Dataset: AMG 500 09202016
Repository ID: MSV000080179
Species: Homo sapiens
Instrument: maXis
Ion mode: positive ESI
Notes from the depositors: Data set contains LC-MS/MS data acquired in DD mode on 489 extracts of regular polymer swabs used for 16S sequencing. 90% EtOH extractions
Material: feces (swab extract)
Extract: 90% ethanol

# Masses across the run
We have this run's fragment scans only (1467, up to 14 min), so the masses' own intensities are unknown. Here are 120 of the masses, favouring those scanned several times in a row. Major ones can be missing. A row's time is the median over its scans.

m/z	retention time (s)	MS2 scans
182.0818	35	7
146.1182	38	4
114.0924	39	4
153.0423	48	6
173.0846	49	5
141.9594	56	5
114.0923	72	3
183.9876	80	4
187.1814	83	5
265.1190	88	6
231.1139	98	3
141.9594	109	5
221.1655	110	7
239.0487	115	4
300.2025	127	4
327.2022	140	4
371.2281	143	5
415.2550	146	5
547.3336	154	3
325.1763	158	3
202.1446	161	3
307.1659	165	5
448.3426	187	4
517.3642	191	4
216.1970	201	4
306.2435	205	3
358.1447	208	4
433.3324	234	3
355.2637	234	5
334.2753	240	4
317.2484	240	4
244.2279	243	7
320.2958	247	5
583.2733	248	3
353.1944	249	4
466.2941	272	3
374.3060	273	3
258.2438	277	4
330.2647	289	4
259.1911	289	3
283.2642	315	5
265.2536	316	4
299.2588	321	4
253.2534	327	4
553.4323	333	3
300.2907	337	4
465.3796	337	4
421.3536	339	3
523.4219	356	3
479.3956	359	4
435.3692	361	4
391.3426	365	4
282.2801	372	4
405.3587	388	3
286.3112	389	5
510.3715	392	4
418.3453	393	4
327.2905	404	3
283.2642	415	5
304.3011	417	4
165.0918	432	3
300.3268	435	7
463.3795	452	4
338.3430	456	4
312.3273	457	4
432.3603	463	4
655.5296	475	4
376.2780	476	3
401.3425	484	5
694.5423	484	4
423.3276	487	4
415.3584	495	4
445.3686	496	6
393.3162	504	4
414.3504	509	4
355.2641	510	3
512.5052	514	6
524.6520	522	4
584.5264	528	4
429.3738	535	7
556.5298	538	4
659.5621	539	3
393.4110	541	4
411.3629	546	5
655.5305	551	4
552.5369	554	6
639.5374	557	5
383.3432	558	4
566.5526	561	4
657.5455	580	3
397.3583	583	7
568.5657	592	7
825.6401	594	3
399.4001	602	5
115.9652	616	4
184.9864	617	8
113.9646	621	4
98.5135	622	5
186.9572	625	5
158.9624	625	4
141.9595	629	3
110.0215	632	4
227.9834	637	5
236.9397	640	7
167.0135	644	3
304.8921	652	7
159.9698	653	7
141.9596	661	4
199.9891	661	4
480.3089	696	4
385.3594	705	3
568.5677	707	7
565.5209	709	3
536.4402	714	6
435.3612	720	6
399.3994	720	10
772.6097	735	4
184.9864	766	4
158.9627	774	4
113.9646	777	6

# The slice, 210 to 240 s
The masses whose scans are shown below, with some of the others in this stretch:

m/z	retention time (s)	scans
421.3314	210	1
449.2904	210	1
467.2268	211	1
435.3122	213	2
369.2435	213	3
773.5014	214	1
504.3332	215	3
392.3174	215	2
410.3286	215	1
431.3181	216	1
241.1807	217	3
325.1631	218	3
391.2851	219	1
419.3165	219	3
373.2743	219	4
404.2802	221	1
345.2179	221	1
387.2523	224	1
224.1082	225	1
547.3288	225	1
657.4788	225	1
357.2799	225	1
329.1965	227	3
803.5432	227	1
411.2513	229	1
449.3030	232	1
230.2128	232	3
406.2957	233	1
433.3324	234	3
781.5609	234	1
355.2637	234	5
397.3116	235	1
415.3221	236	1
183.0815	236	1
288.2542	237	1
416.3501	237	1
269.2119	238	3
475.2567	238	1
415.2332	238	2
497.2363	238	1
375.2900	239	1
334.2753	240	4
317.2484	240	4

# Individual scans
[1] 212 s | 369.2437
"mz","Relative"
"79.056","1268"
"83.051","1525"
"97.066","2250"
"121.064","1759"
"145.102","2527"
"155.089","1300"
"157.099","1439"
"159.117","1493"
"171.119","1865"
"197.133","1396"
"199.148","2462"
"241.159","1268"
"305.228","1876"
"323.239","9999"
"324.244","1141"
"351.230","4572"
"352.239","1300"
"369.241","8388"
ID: Losses from the precursor: CH2O2 to 323.239, CH2O2 + H2O to 305.228. Low-mass fragments fit 171.119 C13H15+, 159.117 C12H15+, 145.102 C11H13+.

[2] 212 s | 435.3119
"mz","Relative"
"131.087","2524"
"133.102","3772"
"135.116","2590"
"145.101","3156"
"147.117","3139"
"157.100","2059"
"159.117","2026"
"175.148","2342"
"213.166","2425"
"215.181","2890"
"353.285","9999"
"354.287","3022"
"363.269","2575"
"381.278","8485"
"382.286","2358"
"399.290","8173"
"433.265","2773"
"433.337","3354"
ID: Best ion formula, uncertain: C26H43O5+. This scan alone may not settle the call.

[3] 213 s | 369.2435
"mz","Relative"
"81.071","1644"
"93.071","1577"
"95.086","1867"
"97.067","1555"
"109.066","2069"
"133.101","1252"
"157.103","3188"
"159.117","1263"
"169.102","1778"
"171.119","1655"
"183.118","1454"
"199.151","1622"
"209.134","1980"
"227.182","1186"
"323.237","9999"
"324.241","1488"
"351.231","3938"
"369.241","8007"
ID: Low-mass fragments fit 169.102 C13H13+, 159.117 C12H15+, 133.101 C10H13+, 109.066 C7H9O+, 95.086 C7H11+, 93.071 C7H9+.

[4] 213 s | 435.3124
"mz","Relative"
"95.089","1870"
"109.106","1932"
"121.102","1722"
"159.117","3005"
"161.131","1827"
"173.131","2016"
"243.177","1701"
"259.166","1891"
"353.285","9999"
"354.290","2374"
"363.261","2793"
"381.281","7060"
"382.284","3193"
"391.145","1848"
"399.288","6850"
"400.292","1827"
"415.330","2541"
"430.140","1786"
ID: Best ion formula, uncertain: C26H43O5+.

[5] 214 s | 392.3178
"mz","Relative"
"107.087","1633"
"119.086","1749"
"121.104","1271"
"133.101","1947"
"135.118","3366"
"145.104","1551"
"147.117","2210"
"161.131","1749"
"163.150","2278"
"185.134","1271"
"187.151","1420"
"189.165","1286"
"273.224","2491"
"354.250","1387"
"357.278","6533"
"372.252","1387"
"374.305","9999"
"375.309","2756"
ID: Best ion formula, uncertain: C24H42NO3+.

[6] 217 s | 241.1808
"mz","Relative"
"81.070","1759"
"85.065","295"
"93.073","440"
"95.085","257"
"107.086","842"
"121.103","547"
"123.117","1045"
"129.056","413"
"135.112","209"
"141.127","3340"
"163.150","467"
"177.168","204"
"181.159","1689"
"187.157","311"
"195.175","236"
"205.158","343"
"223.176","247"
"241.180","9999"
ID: Composition C14H25O3+; not identified further.
Assigned peaks: 241.180 = C14H25O3+ precursor; 195.175 = C13H23O+ loss of CH2O2; 181.159 = C12H21O+ loss of C2H4O2; 163.150 = C12H19+ loss of C2H6O3; 141.127 = C9H17O+ loss of C5H8O2; 129.056 = C6H9O3+ loss of C8H16; 123.117 = C9H15+ loss of C5H10O3; 121.103 = C9H13+ loss of C5H12O3; 107.086 = C8H11+ loss of C6H14O3; 85.065 = C5H9O+ loss of C9H16O2; 81.070 = C6H9+ loss of C8H16O3

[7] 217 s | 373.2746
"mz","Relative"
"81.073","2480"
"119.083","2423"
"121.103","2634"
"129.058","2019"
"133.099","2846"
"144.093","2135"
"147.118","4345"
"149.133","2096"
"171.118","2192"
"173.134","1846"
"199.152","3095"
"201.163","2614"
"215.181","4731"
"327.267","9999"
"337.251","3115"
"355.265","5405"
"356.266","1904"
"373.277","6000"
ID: Composition C24H37O3+; not identified further.

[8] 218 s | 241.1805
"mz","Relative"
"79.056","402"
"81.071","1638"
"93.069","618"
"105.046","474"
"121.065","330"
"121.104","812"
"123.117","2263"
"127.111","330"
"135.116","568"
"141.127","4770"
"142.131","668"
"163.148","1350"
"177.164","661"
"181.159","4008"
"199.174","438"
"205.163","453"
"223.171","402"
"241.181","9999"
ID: Composition C14H25O3+; not identified further. This scan alone may not settle the call.

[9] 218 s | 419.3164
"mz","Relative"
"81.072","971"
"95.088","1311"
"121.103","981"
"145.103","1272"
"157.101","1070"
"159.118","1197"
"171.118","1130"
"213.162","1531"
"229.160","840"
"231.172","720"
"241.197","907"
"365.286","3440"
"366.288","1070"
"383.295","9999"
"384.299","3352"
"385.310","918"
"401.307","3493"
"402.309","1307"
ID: Composition C26H43O4+; not identified further.
Assigned peaks: 401.307 = C26H41O3+ loss of H2O; 383.295 = C26H39O2+ loss of 2 H2O; 365.286 = C26H37O+ loss of 3 H2O; 241.197 = C18H25+ loss of C8H18O4; 229.160 = C16H21O+ loss of C10H22O3; 171.118 = C13H15+; 159.118 = C12H15+; 145.103 = C11H13+; 121.103 = C9H13+

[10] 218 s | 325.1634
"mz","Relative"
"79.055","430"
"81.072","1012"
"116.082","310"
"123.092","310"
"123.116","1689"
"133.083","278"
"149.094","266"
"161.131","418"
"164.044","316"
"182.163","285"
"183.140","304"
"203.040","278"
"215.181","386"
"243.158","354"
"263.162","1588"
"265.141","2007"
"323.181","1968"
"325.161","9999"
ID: Low-mass fragments fit 123.092 C7H11N2+, 116.082 C4H10N3O+, 79.055 C6H7+.

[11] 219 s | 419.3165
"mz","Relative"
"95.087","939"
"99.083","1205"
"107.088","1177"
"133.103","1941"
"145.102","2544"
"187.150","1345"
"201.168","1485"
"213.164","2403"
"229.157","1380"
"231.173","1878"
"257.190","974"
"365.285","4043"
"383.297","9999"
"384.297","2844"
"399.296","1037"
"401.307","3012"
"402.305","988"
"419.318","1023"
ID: Composition C26H43O4+; not identified further. Class: Steroids and steroid derivatives.
Assigned peaks: 419.318 = C26H43O4+ precursor; 401.307 = C26H41O3+ loss of H2O; 383.297 = C26H39O2+ loss of 2 H2O; 365.285 = C26H37O+ loss of 3 H2O; 213.164 = C16H21+; 187.150 = C14H19+; 145.102 = C11H13+; 133.103 = C10H13+

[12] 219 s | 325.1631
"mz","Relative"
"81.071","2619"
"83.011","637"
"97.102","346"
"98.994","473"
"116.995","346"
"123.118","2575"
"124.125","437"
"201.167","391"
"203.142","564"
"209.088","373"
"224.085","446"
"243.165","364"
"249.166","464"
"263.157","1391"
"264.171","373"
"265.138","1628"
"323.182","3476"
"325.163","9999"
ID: Best ion formula, uncertain: C15H26NaO6+. This scan alone may not settle the call.

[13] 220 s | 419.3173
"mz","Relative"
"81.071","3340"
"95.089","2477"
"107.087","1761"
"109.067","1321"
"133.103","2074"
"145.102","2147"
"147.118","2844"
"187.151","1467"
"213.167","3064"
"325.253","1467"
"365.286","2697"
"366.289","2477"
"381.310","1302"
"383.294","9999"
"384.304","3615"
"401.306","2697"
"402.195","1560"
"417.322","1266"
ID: Composition C26H43O4+; not identified further.

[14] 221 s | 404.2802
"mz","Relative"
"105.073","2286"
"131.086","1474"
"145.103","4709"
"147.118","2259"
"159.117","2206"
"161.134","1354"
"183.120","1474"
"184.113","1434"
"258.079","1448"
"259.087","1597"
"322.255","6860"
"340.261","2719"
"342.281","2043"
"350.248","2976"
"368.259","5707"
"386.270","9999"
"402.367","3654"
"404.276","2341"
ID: Composition C24H38NO4+; not identified further.
Assigned peaks: 386.270 = C24H36NO3+ loss of H2O; 368.259 = C24H34NO2+ loss of 2 H2O; 350.248 = C24H32NO+ loss of 3 H2O; 342.281 = C23H36NO+ loss of CH2O3; 322.255 = C23H32N+; 184.113 = C13H14N+; 161.134 = C12H17+; 159.117 = C12H15+; 147.118 = C11H15+; 131.086 = C10H11+

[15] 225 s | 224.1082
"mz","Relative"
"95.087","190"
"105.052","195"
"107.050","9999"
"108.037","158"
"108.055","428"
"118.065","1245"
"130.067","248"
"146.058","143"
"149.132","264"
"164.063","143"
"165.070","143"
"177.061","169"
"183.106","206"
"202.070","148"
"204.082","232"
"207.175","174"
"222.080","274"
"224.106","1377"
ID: C15H14NO+; most likely C15H13NO as [M+H]+. No structure assigned.
Assigned peaks: 224.106 = C15H14NO+ precursor; 118.065 = C8H8N+ loss of C7H6O; 107.050 = C7H7O+ loss of C8H7N

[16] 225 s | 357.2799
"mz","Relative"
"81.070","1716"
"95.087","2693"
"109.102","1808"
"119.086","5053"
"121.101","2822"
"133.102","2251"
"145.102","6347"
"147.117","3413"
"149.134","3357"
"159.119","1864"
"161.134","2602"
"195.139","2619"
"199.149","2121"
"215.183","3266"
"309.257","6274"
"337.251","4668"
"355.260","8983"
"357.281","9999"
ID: Composition C24H37O2+; not identified further.

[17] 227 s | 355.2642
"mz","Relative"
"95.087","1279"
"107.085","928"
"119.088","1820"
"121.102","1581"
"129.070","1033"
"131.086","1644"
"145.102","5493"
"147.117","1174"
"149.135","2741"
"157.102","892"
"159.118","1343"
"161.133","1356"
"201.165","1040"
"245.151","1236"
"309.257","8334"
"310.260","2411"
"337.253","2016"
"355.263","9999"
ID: Tentatively 12-Ketolithocholic acid, CC(CCC(=O)O)C1CCC2C3CCC4CC(O)CCC4(C)C3CC(=O)C12C (C24H38O4, [M+H-2H2O]+).

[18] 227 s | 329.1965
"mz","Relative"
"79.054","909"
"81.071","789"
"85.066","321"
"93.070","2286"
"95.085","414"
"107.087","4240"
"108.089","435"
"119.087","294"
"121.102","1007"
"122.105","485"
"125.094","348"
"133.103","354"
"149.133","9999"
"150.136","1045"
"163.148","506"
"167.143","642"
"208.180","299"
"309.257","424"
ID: C17H29O6+; most likely C17H28O6 as [M+H]+. No structure assigned. Class: Carboxylic acids and derivatives.
Assigned peaks: 167.143 = C11H19O+ loss of C6H10O5; 163.148 = C12H19+ loss of C5H10O6; 149.133 = C11H17+ loss of C6H12O6; 121.102 = C9H13+; 107.087 = C8H11+; 95.085 = C7H11+; 93.070 = C7H9+; 81.071 = C6H9+; 79.054 = C6H7+

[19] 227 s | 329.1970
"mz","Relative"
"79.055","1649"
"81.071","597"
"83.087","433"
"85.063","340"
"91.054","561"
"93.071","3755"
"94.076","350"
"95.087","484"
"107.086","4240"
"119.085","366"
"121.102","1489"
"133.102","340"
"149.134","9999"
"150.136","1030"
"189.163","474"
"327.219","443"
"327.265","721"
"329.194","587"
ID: C17H29O6+; most likely C17H28O6 as [M+H]+. No structure assigned. This scan alone may not settle the call.
Assigned peaks: 329.194 = C17H29O6+ precursor; 121.102 = C9H13+; 107.086 = C8H11+; 95.087 = C7H11+; 93.071 = C7H9+; 91.054 = C7H7+; 81.071 = C6H9+; 79.055 = C6H7+

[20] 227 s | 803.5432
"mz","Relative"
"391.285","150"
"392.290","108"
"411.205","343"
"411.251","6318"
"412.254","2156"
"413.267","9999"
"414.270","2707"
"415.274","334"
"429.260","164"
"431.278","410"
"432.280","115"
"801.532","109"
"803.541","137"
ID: Composition C48H76NaO8+; not identified further. Class: Steroids and steroid derivatives.
Assigned peaks: 803.541 = C48H76NaO8+ precursor; 413.267 = C24H38NaO4+; 411.251 = C24H36NaO4+

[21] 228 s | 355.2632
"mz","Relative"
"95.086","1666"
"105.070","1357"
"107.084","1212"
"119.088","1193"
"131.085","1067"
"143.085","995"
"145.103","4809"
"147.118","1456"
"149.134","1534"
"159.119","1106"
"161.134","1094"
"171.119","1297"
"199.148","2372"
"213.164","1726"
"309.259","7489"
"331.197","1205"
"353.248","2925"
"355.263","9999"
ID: Composition C24H35O2+; not identified further. Class: Steroids and steroid derivatives.
Assigned peaks: 355.263 = C24H35O2+ precursor; 309.259 = C23H33+ loss of CH2O2; 213.164 = C16H21+ loss of C8H14O2; 199.148 = C15H19+ loss of C9H16O2; 171.119 = C13H15+ loss of C11H20O2; 161.134 = C12H17+ loss of C12H18O2; 149.134 = C11H17+; 147.118 = C11H15+; 145.103 = C11H13+; 105.070 = C8H9+; 95.086 = C7H11+

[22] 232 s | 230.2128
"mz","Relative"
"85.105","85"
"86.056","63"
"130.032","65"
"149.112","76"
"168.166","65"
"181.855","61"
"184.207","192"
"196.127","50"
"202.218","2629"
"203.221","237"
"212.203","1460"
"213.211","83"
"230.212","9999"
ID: C13H28NO2+; most likely C13H27NO2 as [M+H]+. No structure assigned.
Assigned peaks: 230.212 = C13H28NO2+ precursor; 212.203 = C13H26NO+ loss of H2O; 202.218 = C12H28NO+ loss of CO; 184.207 = C12H26N+ loss of CH2O2

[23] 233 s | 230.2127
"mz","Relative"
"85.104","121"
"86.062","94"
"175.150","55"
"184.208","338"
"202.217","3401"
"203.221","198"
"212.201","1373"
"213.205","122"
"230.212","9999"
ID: C13H28NO2+; most likely C13H27NO2 as [M+H]+. No structure assigned. This scan alone may not settle the call.
Assigned peaks: 230.212 = C13H28NO2+ precursor; 202.217 = C12H28NO+ loss of CO; 184.208 = C12H26N+ loss of CH2O2

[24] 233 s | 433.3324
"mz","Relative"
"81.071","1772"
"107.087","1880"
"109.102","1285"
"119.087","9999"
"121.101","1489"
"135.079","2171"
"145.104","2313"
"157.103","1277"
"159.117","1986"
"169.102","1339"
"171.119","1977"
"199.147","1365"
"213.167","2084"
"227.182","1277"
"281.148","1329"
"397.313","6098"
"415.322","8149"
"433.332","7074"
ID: Composition C27H45O4+; not identified further. Class: Steroids and steroid derivatives.
Assigned peaks: 433.332 = C27H45O4+ precursor; 415.322 = C27H43O3+ loss of H2O; 397.313 = C27H41O2+ loss of 2 H2O; 171.119 = C13H15+; 169.102 = C13H13+; 157.103 = C12H13+; 121.101 = C9H13+; 119.087 = C9H11+; 109.102 = C8H13+; 107.087 = C8H11+; 81.071 = C6H9+
Possible structures (probability): 7% Calcitetrol, C=C1C(=CC=C2CCCC3(C)C2CCC3C(C)CCC(O)C(C)(C)O)CC(O)CC1O as [M+H]+; 5% trihydroxycholestanoic acid, CC(CCCC(C)C1CCC2C3C(O)CC4CC(O)CCC4(C)C3CC(O)C12C)C(=O)O as [M+H-H2O]+; 3% CC(CO)CCC1OC2CC3C4CCC5CC(O)CCC5(C)C4CC(=O)C3(C)C2C1C as [M+H]+; 85% none of these

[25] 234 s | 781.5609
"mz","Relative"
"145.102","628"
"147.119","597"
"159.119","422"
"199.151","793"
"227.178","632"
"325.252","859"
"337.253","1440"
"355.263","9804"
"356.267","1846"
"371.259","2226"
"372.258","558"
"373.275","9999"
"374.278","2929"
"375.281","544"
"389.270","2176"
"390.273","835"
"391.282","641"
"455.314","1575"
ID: Comes out with scan 17, and together they fit one molecule, C24H38O4, as [M+H-2H2O]+ there and [2M+H]+ here. That would make the ion C48H77O8+.
Assigned peaks: 389.270 = C24H37O4+; 373.275 = C24H37O3+; 371.259 = C24H35O3+; 355.263 = C24H35O2+; 337.253 = C24H33O+; 145.102 = C11H13+

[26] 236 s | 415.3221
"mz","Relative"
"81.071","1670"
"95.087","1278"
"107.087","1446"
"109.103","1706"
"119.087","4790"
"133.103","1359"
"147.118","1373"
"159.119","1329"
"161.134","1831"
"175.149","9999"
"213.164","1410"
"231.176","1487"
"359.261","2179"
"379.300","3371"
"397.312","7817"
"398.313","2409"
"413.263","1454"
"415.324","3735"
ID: Composition C27H43O3+; not identified further.
Assigned peaks: 415.324 = C27H43O3+ precursor; 397.312 = C27H41O2+ loss of H2O; 379.300 = C27H39O+ loss of 2 H2O; 359.261 = C23H35O3+ loss of C4H8; 231.176 = C16H23O+ loss of C11H20O2; 213.164 = C16H21+; 175.149 = C13H19+; 161.134 = C12H17+; 159.119 = C12H15+; 147.118 = C11H15+; 133.103 = C10H13+; 119.087 = C9H11+; 107.087 = C8H11+; 95.087 = C7H11+; 81.071 = C6H9+

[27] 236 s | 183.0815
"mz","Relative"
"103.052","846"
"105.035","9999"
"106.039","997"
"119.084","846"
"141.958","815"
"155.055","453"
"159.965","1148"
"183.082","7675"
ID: Best structure, with high confidence: Benzophenone, O=C(c1ccccc1)c1ccccc1 (C13H10O, [M+H]+). Class: Benzene and substituted derivatives.
Assigned peaks: 183.082 = C13H11O+ precursor; 105.035 = C7H5O+ benzoyl
Possible structures for C13H10O [M+H]+ (probability): 91% Benzophenone, O=C(c1ccccc1)c1ccccc1; 9% none of these

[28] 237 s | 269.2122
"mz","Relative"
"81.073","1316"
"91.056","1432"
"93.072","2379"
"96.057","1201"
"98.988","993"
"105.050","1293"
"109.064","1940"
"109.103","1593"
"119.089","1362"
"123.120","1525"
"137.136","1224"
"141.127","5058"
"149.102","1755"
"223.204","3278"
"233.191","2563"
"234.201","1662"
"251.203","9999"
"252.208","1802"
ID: Composition C16H29O3+; not identified further.

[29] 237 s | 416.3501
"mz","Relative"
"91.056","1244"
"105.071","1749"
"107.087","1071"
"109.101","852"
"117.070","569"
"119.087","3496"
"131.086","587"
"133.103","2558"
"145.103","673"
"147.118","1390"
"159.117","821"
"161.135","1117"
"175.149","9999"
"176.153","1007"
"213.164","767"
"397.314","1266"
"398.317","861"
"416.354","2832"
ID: Tentative formulas, best first: C22H46N3O4+, score 0.18. Low-mass fragments fit 159.117 C12H15+, 147.118 C11H15+, 133.103 C10H13+, 131.086 C10H11+, 119.087 C9H11+, 117.070 C9H9+, 109.101 C8H13+, 105.071 C8H9+, 91.056 C7H7+.

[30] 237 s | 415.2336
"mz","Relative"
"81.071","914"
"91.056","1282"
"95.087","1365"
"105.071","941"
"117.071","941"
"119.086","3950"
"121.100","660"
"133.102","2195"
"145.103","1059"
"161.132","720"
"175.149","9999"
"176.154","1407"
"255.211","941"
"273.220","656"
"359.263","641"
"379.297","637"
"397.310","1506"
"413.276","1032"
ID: C21H35O8+; most likely C21H34O8 as [M+H]+. No structure assigned.
Assigned peaks: 255.211 = C19H27+; 175.149 = C13H19+; 145.103 = C11H13+; 133.102 = C10H13+; 119.086 = C9H11+; 117.071 = C9H9+; 105.071 = C8H9+; 95.087 = C7H11+; 81.071 = C6H9+
Possible structures for C21H34O8 [M+H]+ (probability): 11% CC(=O)OC(C)C=CC1=C(C)CC(OC2OC(CO)C(O)C(O)C2O)CC1(C)C (in silico); 89% none of these

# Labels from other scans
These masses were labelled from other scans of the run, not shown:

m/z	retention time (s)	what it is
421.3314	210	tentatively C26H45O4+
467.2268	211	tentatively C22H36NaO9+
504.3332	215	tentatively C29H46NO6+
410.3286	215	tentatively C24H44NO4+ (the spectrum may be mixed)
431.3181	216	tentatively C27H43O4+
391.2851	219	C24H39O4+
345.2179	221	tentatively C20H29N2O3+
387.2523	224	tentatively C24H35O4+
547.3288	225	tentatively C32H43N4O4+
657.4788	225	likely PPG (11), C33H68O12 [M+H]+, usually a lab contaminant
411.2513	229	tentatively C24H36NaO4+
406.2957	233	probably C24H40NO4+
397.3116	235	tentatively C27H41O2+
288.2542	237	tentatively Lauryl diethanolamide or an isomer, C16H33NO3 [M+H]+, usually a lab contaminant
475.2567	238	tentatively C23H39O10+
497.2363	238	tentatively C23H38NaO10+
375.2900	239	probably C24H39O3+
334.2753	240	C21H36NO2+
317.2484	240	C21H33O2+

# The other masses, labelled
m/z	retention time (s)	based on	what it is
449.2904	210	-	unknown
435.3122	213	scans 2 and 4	tentatively C26H43O5+
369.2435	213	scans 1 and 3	unknown
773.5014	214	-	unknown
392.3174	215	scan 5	tentatively C24H42NO3+
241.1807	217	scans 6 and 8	C14H25O3+
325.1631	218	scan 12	tentatively C15H26NaO6+
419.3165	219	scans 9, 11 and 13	C26H43O4+
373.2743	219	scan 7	probably C24H37O3+
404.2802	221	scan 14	C24H38NO4+
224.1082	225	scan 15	probably C15H13NO [M+H]+
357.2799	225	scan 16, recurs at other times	probably C24H37O2+ (perhaps background, or a peak's tail)
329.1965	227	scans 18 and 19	probably C17H28O6 [M+H]+
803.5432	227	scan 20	C48H76NaO8+
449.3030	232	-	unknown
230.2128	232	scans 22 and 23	probably C13H27NO2 [M+H]+
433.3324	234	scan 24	C27H45O4+
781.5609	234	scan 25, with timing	probably [2M+H]+ of the molecule that gives 355.2637 (tentatively 12-Ketolithocholic acid)
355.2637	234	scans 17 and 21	tentatively 12-Ketolithocholic acid, C24H38O4 [M+H-2H2O]+
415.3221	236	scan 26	C27H43O3+
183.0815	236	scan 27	Benzophenone, C13H10O [M+H]+, usually a lab contaminant
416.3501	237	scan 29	unknown
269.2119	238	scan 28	probably C16H29O3+
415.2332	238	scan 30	probably C21H34O8 [M+H]+

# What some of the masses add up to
- At 234 s, 2 masses probably come from one molecule, tentatively 12-Ketolithocholic acid (C24H38O4): 355.2637 [M+H-2H2O]+ and 781.5609 [2M+H]+.